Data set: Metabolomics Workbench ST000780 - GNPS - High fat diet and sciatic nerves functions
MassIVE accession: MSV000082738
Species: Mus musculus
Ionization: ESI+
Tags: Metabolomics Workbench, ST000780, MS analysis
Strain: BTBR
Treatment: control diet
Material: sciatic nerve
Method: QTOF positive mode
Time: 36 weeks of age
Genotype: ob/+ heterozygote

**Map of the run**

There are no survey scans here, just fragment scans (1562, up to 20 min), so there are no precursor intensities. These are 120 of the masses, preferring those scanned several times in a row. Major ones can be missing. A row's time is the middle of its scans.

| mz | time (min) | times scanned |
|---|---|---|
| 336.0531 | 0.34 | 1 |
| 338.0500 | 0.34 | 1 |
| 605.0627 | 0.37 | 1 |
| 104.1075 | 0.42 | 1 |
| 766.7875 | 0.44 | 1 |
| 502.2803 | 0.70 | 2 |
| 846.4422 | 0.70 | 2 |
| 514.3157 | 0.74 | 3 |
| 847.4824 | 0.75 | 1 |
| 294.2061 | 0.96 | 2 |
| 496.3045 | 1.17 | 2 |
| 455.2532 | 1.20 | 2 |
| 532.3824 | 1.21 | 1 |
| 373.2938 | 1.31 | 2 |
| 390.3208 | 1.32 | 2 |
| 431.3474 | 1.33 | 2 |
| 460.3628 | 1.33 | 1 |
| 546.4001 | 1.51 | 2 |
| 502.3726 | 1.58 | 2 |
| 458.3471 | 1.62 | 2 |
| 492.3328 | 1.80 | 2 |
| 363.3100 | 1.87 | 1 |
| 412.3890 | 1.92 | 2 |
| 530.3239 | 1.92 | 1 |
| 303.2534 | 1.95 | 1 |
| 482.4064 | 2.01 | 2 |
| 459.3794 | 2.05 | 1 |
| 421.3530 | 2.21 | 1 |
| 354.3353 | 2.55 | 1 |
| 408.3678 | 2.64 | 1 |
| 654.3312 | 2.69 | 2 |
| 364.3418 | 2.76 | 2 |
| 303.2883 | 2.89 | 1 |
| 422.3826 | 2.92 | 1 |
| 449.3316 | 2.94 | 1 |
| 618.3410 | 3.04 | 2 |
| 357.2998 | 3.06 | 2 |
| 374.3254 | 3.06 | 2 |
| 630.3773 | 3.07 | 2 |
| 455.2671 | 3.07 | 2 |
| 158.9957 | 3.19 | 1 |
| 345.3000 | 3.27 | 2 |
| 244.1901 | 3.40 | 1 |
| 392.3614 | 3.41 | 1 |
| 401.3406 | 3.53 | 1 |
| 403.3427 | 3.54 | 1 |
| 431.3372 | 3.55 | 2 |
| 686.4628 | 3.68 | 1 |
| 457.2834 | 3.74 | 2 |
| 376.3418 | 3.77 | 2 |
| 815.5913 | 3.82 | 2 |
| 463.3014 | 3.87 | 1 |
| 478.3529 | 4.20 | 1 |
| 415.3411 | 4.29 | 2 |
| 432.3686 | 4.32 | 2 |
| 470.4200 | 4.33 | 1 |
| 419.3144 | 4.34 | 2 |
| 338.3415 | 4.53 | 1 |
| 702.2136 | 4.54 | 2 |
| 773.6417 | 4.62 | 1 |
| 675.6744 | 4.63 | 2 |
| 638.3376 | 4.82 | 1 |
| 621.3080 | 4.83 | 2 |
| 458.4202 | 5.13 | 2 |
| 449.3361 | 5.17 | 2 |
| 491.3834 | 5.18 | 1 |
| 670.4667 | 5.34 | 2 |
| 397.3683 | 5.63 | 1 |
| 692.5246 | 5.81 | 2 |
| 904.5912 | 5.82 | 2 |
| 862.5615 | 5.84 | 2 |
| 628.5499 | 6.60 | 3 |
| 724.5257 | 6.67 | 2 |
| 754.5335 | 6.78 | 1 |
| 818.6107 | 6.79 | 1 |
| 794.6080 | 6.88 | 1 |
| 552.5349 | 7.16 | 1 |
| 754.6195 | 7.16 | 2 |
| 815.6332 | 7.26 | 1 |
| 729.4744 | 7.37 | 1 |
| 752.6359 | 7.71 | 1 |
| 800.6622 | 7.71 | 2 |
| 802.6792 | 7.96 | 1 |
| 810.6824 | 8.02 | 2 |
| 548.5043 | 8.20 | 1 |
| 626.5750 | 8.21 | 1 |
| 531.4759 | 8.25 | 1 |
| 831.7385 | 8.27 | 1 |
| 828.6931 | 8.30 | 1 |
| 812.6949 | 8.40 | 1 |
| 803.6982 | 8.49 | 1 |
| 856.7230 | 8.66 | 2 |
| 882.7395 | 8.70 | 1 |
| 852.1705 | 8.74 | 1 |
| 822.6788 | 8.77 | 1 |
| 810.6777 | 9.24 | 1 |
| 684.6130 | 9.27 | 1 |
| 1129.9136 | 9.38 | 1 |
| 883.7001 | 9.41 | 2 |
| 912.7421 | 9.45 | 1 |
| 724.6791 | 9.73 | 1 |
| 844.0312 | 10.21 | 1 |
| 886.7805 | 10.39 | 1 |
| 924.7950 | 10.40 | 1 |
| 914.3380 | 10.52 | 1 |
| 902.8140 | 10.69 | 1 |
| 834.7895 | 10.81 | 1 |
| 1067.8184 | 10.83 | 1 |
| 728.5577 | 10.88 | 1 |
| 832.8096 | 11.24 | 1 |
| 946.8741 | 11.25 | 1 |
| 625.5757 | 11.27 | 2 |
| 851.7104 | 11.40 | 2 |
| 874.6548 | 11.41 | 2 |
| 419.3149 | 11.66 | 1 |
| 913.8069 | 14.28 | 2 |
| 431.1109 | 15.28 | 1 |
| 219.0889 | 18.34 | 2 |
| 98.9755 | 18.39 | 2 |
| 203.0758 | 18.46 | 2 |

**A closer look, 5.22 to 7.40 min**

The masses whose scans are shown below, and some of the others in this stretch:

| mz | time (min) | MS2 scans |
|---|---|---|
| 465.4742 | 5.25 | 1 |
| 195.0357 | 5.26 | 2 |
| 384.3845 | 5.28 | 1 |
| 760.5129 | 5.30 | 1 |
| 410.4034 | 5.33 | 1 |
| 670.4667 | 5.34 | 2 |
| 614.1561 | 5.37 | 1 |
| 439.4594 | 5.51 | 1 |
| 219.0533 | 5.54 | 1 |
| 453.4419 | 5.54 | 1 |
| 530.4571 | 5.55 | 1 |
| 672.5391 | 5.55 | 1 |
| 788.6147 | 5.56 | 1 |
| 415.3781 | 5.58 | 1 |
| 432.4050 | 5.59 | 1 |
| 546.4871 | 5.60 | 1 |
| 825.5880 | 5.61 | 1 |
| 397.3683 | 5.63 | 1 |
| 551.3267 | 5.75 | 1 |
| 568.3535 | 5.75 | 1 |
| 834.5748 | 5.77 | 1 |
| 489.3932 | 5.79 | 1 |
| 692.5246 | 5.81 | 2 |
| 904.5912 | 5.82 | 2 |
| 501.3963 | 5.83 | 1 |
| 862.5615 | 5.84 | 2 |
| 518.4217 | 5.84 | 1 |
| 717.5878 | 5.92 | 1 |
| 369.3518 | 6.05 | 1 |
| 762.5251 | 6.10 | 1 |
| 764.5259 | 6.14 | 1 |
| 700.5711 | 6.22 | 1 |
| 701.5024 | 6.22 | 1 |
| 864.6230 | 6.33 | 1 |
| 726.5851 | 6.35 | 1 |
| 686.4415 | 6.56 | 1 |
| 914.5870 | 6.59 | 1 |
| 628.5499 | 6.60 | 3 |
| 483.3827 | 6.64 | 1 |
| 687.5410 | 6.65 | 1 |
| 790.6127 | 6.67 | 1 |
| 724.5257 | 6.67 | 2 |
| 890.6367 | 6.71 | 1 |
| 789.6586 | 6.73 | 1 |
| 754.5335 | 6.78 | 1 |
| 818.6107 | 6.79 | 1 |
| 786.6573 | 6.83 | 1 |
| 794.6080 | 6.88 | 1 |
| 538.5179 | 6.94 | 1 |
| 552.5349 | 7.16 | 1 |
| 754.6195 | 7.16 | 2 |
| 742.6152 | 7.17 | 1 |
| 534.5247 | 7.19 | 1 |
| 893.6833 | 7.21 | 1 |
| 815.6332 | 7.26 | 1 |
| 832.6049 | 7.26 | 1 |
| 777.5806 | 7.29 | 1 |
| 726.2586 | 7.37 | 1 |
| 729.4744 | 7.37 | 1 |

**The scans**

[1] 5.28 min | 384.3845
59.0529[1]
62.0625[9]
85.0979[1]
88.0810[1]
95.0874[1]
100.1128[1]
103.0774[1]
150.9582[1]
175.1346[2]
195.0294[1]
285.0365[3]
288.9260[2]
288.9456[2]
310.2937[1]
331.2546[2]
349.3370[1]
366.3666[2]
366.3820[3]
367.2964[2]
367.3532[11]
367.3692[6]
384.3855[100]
Ion formula probably C24H50NO2+.

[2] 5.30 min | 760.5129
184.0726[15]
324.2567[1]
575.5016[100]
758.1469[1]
Likely the lipid PS 34:2 (C40H74NO10P, [M+H]+).
Fragment ions:
  184.0726: C5H15NO4P+
  575.5016: C37H67O4+ (loss of C3H8NO6P)

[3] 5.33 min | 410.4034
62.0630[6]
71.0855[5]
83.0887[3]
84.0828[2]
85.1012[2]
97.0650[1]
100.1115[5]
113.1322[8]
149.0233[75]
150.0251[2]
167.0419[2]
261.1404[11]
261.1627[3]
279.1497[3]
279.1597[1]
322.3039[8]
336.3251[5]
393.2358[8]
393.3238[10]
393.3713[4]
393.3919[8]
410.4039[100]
By mass alone: 113.1322 C8H17+, 100.1115 C6H14N+, 71.0855 C5H11+.

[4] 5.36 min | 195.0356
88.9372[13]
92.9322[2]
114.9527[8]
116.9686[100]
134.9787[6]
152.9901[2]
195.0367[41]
Reads as inorganic or metal-containing ion.

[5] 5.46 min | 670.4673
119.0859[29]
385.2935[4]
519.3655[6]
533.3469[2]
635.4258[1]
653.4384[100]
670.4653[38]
Ion C40H64NO7+, likely [M+NH4]+ of C40H60O7; structure open.
Fragment ions:
  119.0859: C9H11+
  519.3655: C31H51O6+ (loss of C9H13NO)
  653.4384: C40H61O7+ (loss of NH3)
  670.4653: C40H64NO7+ precursor

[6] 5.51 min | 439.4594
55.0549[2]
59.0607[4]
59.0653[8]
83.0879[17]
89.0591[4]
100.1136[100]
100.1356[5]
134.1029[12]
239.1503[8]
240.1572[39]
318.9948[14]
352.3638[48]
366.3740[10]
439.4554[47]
Ion formula probably C28H59N2O+. A better scan would help confirm this.

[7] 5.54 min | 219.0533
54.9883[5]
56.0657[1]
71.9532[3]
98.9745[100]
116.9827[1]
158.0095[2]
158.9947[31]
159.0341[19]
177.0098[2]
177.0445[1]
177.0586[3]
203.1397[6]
Reads as metal adduct ion.

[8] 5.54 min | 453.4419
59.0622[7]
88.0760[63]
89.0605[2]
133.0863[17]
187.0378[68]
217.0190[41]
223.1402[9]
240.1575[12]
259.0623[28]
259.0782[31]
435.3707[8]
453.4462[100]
By mass alone: 133.0863 C6H13O3+, 88.0760 C4H10NO+. Possible markers: 133.0863 (polyethylene glycol unit).

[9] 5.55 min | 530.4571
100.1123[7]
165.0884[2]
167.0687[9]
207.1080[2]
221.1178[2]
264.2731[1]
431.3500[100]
Composition C34H60NO3+; not identified further.
Fragment ions:
  100.1123: C6H14N+
  431.3500: C28H47O3+ (loss of C6H13N)

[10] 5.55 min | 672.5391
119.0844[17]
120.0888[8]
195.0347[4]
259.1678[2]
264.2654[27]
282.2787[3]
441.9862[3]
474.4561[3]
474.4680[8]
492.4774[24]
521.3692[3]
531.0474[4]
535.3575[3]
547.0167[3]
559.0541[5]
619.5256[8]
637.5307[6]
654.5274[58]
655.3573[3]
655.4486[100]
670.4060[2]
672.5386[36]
Losses from the precursor: H2O to 654.5274, C6H12O6 to 492.4774.

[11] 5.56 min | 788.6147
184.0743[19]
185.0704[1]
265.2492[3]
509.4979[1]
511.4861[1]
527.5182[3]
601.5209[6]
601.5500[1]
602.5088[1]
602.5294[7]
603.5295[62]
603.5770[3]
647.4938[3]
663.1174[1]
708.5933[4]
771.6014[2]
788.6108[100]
Ion formula probably C44H87NO8P+. The call may need more than this one scan.

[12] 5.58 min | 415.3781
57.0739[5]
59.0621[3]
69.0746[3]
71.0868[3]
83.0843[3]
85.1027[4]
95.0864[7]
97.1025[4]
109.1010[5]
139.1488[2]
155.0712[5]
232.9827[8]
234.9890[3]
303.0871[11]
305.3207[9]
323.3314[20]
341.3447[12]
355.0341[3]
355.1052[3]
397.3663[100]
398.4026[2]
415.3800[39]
A weak lead: MG 22:0, C25H50O4, [M+H]+.
Fragment ions:
  95.0864: C7H11+
  109.1010: C8H13+
  305.3207: C22H41+
  323.3314: C22H43O+ (loss of C3H8O3)
  397.3663: C25H49O3+ (loss of H2O)
  415.3800: C25H51O4+ precursor

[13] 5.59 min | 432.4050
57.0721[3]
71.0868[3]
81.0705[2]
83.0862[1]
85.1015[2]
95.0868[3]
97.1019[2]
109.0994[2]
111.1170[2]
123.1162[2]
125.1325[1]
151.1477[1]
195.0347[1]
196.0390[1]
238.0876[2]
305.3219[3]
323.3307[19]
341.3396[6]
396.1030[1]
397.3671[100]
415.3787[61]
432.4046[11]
Elutes with scan 12, and the two masses fit one molecule, C25H50O4, as [M+H]+ there and [M+NH4]+ here. A weak lead: MG 22:0, C25H50O4, [M+NH4]+.
Fragment ions:
  323.3307: C22H43O+
  341.3396: C22H45O2+ (loss of C3H9NO2)
  397.3671: C25H49O3+ (loss of H2O + NH3)
  415.3787: C25H51O4+ (loss of NH3)
  432.4046: C25H54NO4+ precursor

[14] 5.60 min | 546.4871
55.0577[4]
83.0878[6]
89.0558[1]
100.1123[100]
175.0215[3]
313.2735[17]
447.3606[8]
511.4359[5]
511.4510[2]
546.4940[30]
Candidate ion formulas, none certain: C35H64NO3+, score 0.58. The first would be C35H63NO3 as [M+H]+. Assuming C35H64NO3+: assigned product ions: 313.2735 C19H37O3+, 100.1123 C6H14N+.

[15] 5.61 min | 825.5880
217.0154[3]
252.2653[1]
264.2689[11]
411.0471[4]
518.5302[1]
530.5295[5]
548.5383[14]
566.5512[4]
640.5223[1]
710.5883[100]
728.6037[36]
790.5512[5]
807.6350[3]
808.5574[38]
Composition C42H85N2O11S+; not identified further.

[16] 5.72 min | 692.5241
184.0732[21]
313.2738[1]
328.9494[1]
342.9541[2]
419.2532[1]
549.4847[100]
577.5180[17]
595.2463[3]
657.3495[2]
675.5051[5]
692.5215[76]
Composition C37H75NO8P+; not identified further. Likely class: Glycerophospholipids.
Fragment ions:
  184.0732: C5H15NO4P+
  549.4847: C35H65O4+
  692.5215: C37H75NO8P+ precursor

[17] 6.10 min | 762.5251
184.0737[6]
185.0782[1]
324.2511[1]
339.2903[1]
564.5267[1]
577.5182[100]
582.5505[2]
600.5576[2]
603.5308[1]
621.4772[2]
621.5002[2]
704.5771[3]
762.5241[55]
Lipid: PS 34:1 (C40H76NO10P, [M+H]+).
Fragment ions:
  577.5182: C37H69O4+ (loss of C3H8NO6P)
  762.5241: C40H77NO10P+ precursor

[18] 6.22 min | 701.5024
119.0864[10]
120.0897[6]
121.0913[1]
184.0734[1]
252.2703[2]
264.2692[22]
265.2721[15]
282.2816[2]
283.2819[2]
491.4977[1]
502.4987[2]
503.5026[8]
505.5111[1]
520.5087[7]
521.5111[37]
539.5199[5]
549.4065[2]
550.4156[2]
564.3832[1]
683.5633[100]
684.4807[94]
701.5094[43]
Losses from the precursor: NH3 to 684.4807. By mass alone: 119.0864 C9H11+.

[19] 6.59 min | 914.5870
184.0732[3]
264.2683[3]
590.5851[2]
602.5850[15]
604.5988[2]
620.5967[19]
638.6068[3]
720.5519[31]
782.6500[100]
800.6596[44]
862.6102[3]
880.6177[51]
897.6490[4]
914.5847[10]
Ion formula probably C50H86NNaO10P+. Another ion of the same compound would help confirm this. Much of the strong signal is not assigned to this ion.

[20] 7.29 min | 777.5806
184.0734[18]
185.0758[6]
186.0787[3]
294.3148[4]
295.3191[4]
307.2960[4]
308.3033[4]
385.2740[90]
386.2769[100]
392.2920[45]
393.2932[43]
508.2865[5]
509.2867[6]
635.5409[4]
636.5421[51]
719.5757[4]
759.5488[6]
Ion formula probably C44H82NaO9+. Another ion of the same compound would help confirm this.
Fragment ions:
  307.2960: C19H40NaO+
  386.2769: C23H39NaO3+•

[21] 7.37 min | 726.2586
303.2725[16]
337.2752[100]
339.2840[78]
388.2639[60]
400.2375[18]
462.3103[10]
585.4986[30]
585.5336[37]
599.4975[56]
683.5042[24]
Unknown.

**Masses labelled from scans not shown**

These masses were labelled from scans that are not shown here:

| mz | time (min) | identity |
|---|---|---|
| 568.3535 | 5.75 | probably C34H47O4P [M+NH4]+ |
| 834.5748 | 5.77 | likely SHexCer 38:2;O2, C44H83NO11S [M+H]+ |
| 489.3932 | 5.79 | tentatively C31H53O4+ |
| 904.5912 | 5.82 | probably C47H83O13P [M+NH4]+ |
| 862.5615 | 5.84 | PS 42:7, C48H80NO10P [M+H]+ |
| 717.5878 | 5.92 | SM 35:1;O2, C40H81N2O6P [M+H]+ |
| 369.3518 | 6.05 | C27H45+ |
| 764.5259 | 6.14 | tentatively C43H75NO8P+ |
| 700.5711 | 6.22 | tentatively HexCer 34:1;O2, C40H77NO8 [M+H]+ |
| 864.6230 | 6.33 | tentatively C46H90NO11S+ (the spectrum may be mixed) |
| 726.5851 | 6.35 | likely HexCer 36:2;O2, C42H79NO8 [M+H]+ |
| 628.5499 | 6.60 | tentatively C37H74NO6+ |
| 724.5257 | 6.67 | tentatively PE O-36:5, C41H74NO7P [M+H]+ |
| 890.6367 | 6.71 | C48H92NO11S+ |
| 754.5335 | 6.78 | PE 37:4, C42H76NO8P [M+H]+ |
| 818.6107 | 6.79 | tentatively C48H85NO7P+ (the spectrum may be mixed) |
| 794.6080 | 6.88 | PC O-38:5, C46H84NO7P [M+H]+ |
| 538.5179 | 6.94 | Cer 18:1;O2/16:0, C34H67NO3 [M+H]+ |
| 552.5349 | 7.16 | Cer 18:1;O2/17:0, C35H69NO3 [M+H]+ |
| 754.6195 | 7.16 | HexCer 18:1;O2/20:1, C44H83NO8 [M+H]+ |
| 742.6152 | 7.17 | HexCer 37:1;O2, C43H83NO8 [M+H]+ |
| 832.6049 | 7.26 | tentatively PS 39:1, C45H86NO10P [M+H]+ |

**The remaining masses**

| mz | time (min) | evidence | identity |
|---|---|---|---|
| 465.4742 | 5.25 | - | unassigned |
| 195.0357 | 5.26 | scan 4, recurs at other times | probably an inorganic or metal-containing ion (perhaps background, or a peak's tail) |
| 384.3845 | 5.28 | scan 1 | tentatively C24H50NO2+ |
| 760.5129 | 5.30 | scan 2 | likely PS 34:2, C40H74NO10P [M+H]+ |
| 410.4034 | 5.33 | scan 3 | unassigned |
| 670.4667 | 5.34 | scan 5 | probably C40H60O7 [M+NH4]+ |
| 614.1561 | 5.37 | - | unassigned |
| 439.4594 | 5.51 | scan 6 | tentatively C28H59N2O+ |
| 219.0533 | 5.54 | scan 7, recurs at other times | probably a metal adduct ion (perhaps background, or a peak's tail) |
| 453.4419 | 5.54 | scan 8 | unassigned |
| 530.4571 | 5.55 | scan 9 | C34H60NO3+ |
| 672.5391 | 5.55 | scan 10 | unassigned |
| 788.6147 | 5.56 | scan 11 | tentatively C44H87NO8P+ |
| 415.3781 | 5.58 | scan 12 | tentatively MG 22:0, C25H50O4 [M+H]+ |
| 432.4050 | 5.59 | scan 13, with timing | probably [M+NH4]+ of the molecule that gives 415.3781 (tentatively MG 22:0) |
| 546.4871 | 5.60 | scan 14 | unassigned |
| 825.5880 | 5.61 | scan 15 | probably C42H85N2O11S+ |
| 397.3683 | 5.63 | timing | probably [M+H-H2O]+ of the molecule that gives 415.3781 (tentatively MG 22:0) |
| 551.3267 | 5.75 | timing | probably [M+H]+ of the molecule that gives 568.3535 (C34H47O4P) |
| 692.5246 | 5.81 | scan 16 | C37H75NO8P+ |
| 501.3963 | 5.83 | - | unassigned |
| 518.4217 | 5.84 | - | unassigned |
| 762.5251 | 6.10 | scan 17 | PS 34:1, C40H76NO10P [M+H]+ |
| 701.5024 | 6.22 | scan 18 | unassigned |
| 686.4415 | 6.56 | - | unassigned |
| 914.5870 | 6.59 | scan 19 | tentatively C50H86NNaO10P+ (the spectrum may be mixed) |
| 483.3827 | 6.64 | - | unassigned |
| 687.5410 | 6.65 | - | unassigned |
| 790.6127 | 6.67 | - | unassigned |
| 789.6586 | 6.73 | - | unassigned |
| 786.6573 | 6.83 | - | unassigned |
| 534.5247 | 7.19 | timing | probably [M+H-H2O]+ of the molecule that gives 552.5349 (Cer 18:1;O2/17:0) |
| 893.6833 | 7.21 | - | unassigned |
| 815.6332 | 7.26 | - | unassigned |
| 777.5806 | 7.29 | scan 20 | tentatively C44H82NaO9+ |
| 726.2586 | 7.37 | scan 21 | unassigned |
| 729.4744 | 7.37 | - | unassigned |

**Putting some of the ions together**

- At 5.58 min, 3 masses probably come from one molecule, tentatively MG 22:0 (C25H50O4): 415.3781 [M+H]+, 432.4050 [M+NH4]+ and 397.3683 [M+H-H2O]+.
- At 5.75 min, 2 masses probably come from one molecule, C34H47O4P: 568.3535 [M+NH4]+ and 551.3267 [M+H]+.
- At 7.16 min, 2 masses probably come from one molecule, Cer 18:1;O2/17:0 (C35H69NO3): 552.5349 [M+H]+ and 534.5247 [M+H-H2O]+.